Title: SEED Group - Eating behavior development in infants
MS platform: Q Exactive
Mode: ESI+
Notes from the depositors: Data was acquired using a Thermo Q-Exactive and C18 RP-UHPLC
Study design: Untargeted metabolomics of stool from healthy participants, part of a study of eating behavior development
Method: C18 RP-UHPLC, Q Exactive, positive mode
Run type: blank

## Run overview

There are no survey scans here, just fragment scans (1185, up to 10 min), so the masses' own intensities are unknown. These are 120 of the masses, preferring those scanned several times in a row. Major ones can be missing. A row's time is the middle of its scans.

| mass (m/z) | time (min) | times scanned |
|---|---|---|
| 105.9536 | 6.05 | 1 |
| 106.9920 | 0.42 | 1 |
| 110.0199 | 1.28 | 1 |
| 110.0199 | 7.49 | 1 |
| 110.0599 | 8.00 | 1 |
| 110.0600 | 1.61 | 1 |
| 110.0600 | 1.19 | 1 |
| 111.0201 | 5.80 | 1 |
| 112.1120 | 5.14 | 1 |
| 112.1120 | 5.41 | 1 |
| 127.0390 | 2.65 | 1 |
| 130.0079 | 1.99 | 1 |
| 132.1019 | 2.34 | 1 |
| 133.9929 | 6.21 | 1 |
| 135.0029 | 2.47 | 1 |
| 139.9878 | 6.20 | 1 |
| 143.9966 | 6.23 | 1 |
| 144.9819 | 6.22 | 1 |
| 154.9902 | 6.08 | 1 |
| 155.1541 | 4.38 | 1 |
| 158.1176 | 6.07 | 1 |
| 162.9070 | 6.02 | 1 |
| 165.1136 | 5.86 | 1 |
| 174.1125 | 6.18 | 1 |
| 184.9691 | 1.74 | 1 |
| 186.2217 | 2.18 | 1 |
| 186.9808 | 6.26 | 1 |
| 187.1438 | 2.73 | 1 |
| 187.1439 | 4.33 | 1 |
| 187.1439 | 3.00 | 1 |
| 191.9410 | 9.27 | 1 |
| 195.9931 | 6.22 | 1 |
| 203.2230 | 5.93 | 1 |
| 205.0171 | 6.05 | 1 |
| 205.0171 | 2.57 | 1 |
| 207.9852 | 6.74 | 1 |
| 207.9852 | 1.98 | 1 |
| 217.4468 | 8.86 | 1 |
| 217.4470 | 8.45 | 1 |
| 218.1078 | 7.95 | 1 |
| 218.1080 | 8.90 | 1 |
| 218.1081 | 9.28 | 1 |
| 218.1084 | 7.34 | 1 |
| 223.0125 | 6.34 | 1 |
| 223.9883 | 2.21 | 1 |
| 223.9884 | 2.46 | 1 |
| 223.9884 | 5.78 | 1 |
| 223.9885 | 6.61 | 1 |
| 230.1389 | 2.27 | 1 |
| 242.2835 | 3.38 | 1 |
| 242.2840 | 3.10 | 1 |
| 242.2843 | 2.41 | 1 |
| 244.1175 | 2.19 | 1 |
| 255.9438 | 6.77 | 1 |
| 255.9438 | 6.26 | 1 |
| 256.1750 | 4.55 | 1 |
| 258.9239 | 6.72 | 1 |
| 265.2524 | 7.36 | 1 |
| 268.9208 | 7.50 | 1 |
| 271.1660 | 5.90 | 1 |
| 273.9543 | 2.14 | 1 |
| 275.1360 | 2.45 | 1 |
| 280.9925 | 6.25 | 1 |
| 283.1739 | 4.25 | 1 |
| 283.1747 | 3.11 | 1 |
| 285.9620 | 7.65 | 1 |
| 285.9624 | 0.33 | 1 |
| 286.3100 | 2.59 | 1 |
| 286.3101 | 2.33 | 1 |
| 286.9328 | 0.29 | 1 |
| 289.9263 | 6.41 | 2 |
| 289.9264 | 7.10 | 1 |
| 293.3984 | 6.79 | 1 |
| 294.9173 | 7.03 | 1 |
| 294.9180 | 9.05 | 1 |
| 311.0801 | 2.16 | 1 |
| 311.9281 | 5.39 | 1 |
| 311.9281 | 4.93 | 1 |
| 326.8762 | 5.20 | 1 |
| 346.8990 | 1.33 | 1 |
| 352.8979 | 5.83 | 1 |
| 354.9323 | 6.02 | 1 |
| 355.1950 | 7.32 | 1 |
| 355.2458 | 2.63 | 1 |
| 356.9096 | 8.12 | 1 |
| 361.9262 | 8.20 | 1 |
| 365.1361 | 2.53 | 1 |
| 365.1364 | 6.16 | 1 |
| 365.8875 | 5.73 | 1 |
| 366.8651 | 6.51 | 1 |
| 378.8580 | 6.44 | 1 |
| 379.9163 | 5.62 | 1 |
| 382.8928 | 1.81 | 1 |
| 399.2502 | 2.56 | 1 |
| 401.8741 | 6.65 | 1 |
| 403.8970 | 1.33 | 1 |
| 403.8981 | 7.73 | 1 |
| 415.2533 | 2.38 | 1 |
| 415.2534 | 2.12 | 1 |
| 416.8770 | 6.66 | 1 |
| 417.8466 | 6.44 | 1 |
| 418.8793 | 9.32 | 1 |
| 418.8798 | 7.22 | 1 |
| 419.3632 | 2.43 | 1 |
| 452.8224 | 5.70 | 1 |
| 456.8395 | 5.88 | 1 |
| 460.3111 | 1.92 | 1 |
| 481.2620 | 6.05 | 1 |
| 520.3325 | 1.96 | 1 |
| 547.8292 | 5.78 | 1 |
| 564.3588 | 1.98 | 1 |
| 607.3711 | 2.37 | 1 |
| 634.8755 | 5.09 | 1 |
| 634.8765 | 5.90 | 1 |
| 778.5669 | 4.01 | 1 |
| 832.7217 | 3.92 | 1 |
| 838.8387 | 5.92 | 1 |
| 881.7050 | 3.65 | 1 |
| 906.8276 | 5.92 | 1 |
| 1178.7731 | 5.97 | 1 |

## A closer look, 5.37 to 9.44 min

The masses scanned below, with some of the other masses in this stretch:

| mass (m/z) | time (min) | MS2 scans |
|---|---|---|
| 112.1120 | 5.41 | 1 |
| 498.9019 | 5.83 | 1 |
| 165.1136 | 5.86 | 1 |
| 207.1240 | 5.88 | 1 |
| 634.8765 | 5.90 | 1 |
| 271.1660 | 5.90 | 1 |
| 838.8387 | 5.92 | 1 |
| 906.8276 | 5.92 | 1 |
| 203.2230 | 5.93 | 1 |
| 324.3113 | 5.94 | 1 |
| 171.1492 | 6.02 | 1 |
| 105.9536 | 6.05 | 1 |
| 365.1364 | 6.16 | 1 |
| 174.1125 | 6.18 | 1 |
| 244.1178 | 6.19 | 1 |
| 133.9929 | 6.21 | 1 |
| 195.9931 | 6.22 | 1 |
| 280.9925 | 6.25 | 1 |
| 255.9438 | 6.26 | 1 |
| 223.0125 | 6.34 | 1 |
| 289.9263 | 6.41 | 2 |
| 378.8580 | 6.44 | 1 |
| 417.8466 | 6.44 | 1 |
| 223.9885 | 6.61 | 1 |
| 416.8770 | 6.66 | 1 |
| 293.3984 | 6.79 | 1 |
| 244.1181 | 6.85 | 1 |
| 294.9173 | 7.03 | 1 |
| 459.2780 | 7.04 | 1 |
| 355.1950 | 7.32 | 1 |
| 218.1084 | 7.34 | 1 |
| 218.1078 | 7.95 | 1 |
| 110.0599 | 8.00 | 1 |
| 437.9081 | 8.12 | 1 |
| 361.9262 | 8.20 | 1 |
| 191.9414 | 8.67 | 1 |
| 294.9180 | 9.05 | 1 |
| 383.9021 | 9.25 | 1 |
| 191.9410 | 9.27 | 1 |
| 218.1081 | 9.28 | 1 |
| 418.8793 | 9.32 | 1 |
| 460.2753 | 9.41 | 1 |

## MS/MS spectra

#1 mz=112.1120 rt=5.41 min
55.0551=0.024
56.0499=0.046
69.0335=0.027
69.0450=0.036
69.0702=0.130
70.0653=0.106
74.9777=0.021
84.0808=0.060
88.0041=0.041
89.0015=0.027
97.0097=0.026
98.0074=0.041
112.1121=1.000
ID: Ion formula probably C7H14N+. The call may need more than this one scan. (p = 0.84).
Peak assignments: 55.0551: C4H7+ | 56.0499: C3H6N+ | 69.0702: C5H9+ | 70.0653: C4H8N+ | 84.0808: C5H10N+ | 112.1121: precursor

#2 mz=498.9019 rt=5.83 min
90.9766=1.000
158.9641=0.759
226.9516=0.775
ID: Reads as salt cluster ion. (p = 0.96)

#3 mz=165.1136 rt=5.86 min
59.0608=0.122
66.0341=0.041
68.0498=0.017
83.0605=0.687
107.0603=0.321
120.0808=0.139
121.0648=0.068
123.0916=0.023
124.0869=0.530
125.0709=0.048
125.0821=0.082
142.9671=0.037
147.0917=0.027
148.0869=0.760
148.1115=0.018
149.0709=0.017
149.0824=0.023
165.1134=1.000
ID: The ion is C8H13N4+. (p = 1.00).
Peak assignments: 59.0608: C2H7N2+ | 66.0341: C4H4N+ | 83.0605: C4H7N2+ | 107.0603: C6H7N2+ | 124.0869: C6H10N3+ | 125.0821: C5H9N4+ | 148.0869: C8H10N3+ | 165.1134: precursor

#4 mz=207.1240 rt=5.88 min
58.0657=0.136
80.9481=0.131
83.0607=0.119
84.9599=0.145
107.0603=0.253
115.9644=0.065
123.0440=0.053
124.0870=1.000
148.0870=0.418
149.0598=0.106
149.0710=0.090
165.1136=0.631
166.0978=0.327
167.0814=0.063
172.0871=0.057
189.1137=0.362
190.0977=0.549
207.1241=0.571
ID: The ion is C10H15N4O+. (p = 1.00).
Peak assignments: 58.0657: C3H8N+ | 83.0607: C4H7N2+ | 107.0603: C6H7N2+ | 124.0870: C6H10N3+ | 148.0870: C8H10N3+ | 149.0710: C8H9N2O+ | 165.1136: C8H13N4+ | 166.0978: C8H12N3O+ | 172.0871: C10H10N3+ | 189.1137: C10H13N4+ | 190.0977: C10H12N3O+ | 207.1241: precursor

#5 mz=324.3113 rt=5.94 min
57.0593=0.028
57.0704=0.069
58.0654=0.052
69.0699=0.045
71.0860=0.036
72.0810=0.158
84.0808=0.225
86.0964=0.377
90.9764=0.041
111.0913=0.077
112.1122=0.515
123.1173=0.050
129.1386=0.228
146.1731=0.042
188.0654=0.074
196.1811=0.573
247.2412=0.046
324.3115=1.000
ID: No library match. Formula: undetermined. Small ions: 129.1386 C7H17N2+, 123.1173 C9H15+, 112.1122 C7H14N+, 111.0913 C6H11N2+, 86.0964 C5H12N+, 84.0808 C5H10N+, 72.0810 C4H10N+, 71.0860 C5H11+, 69.0699 C5H9+, 58.0654 C3H8N+, 57.0704 C4H9+. Commonly read as 86.0964 (leucine or isoleucine immonium), 84.0808 (lysine or pipecolate immonium), though other structures fit.

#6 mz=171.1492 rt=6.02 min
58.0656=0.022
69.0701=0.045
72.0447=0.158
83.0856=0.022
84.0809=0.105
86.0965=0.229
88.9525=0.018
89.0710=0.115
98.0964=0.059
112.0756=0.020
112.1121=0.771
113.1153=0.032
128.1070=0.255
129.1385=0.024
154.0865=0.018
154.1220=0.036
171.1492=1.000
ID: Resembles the [M+H]+ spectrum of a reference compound (CCNCCCCCNC(C)=O, m/z 173.1648); the precursor differs by -H2. 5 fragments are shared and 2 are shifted. Formula C9H18N2O, [M+H]+. Likely change: two fewer hydrogens (one more ring or double bond). Treat the relationship as a lead only.
Peak assignments: 69.0701: C5H9+ | 72.0447: C3H6NO+ | 84.0809: C5H10N+ | 86.0965: C5H12N+ | 112.1121: C7H14N+ | 128.1070: C7H14NO+ | 129.1385: C7H17N2+ | 171.1492: precursor

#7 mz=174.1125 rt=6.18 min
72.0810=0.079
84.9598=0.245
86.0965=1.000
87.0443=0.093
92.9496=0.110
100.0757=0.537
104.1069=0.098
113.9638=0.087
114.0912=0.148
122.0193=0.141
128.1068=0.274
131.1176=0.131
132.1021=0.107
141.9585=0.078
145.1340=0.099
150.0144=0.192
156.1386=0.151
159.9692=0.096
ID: Likely formula C8H15NO3 ([M+H]+, ion C8H16NO3+). (p = 0.96).
Structure candidates for C8H15NO3 [M+H]+, most likely first: N-acetyl-l-leucine, CC(=O)NC(CC(C)C)C(=O)O, p=0.20 | N-Acetyl-allo-isoleucine, CCC(C)C(NC(C)=O)C(=O)O, p=0.04 | not listed, p=0.76
Peak assignments: 72.0810: C4H10N+ | 86.0965: C5H12N+ | 87.0443: C4H7O2+ | 100.0757: C5H10NO+ | 104.1069: C5H14NO+ | 114.0912: C6H12NO+ | 128.1068: C7H14NO+ | 132.1021: C6H14NO2+

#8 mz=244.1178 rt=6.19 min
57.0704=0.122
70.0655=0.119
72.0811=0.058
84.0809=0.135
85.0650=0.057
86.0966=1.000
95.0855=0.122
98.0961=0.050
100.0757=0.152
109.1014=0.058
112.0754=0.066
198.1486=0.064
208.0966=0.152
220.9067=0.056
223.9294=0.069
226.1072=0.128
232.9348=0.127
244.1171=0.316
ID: Likely formula C11H17NO5 ([M+H]+, ion C11H18NO5+). (p = 0.71). Class: Carboxylic acids and derivatives.
Peak assignments: 57.0704: C4H9+ | 70.0655: C4H8N+ | 72.0811: C4H10N+ | 84.0809: C5H10N+ | 85.0650: C5H9O+ | 86.0966: C5H12N+ | 95.0855: C7H11+ | 98.0961: C6H12N+ | 100.0757: C5H10NO+ | 109.1014: C8H13+ | 112.0754: C6H10NO+ | 208.0966: C11H14NO3+ | 226.1072: C11H16NO4+ | 244.1171: precursor

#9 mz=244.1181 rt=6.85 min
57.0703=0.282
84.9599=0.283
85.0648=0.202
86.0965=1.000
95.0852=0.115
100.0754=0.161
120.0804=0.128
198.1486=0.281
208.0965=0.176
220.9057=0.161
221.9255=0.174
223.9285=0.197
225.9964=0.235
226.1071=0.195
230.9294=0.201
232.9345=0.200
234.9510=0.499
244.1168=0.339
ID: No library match. Formula: undetermined. Losses from the precursor: H2O to 226.1071, 2 H2O to 208.0965. Small ions: 120.0804 C8H10N+, 95.0852 C7H11+, 86.0965 C5H12N+, 85.0648 C5H9O+, 57.0703 C4H9+. Commonly read as 86.0965 (leucine or isoleucine immonium), though other structures fit.

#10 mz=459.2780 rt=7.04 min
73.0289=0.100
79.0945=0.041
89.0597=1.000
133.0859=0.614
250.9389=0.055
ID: C20H42O11, seen as [M+H]+; assigned to decaethylene glycol, OCCOCCOCCOCCOCCOCCOCCOCCOCCOCCO. (p = 0.90). Class: Organooxygen compounds.
Structure candidates for C20H42O11 [M+H]+, most likely first: decaethylene glycol, OCCOCCOCCOCCOCCOCCOCCOCCOCCOCCO, p=0.90 | not listed, p=0.10
Peak assignments: 73.0289: C3H5O2+ | 89.0597: C4H9O2+ (piece *CCOCCO) | 133.0859: C6H13O3+ (piece *CCOCCOCCO)

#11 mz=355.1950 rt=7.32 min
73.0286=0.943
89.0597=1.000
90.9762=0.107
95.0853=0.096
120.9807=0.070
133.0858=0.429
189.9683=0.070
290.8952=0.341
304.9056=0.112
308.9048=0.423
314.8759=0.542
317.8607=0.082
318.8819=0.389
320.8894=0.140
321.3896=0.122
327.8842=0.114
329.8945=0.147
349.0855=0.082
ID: Likely formula C15H30O9 ([M+H]+, ion C15H31O9+).

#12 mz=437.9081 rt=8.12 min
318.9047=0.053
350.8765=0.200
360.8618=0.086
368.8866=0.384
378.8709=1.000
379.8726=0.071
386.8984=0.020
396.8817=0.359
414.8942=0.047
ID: Reads as inorganic or metal-containing ion. (p = 0.80)

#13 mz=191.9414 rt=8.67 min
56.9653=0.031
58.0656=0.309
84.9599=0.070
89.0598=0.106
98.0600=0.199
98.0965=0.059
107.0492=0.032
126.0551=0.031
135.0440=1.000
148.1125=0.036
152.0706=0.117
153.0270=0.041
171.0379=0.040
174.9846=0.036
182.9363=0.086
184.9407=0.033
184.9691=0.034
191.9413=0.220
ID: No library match. Formula: undetermined.

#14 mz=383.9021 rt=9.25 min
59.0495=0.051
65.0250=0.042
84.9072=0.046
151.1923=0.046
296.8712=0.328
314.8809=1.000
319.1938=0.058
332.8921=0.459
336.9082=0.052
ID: Reads as inorganic or metal-containing ion. (p = 0.80)

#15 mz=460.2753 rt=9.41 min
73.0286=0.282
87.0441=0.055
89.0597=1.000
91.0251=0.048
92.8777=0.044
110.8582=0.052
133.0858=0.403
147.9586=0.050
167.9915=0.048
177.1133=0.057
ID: Likely formula C19H38O11 ([M+NH4]+, ion C19H42NO11+). (p = 0.94).
Structure candidates for C19H38O11 [M+NH4]+, most likely first: O=COCCOCCOCCOCCOCCOCCOCCOCCOCCO (in silico), p=0.21 | not listed, p=0.79
Peak assignments: 73.0286: C3H5O2+ | 87.0441: C4H7O2+ | 89.0597: C4H9O2+ | 133.0858: C6H13O3+

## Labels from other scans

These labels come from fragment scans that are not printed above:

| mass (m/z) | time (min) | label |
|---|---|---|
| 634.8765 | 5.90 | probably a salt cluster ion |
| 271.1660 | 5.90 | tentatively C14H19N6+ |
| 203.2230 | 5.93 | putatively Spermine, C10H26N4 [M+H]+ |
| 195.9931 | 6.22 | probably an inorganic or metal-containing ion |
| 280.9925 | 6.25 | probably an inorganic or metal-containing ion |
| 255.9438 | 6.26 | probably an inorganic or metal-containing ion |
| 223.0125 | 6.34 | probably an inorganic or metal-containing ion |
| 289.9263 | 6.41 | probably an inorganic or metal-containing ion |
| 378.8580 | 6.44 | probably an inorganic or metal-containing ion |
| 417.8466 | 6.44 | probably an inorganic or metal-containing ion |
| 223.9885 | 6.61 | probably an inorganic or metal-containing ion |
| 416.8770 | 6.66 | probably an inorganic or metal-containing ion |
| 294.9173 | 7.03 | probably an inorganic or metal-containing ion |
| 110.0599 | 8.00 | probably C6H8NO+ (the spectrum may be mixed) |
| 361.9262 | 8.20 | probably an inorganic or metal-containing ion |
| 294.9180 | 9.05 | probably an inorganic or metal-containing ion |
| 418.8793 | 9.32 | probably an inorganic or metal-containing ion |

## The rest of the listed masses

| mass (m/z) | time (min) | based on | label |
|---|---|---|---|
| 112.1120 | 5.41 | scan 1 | tentatively C7H14N+ |
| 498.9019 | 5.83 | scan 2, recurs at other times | probably a salt cluster ion (perhaps background, or a peak's tail) |
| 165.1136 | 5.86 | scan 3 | C8H13N4+ |
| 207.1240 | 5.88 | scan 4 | C10H15N4O+ |
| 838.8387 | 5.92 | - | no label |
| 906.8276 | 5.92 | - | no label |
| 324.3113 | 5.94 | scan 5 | no label |
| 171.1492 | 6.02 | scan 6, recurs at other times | probably C9H18N2O [M+H]+ (perhaps background, or a peak's tail) |
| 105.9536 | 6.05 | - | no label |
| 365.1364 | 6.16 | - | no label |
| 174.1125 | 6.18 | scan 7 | probably C8H15NO3 [M+H]+ |
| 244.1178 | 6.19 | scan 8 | probably C11H17NO5 [M+H]+ |
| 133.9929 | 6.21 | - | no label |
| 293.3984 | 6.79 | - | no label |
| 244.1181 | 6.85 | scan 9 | no label |
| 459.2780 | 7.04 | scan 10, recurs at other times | decaethylene glycol, C20H42O11 [M+H]+, usually a lab contaminant (perhaps background, or a peak's tail) |
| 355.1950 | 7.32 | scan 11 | probably C15H30O9 [M+H]+ |
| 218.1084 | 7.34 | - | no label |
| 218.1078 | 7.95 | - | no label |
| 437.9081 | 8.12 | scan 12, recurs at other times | probably an inorganic or metal-containing ion (perhaps background, or a peak's tail) |
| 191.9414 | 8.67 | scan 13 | no label |
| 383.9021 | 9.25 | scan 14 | probably an inorganic or metal-containing ion |
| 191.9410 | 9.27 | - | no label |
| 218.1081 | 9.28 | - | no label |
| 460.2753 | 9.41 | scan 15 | probably C19H38O11 [M+NH4]+ |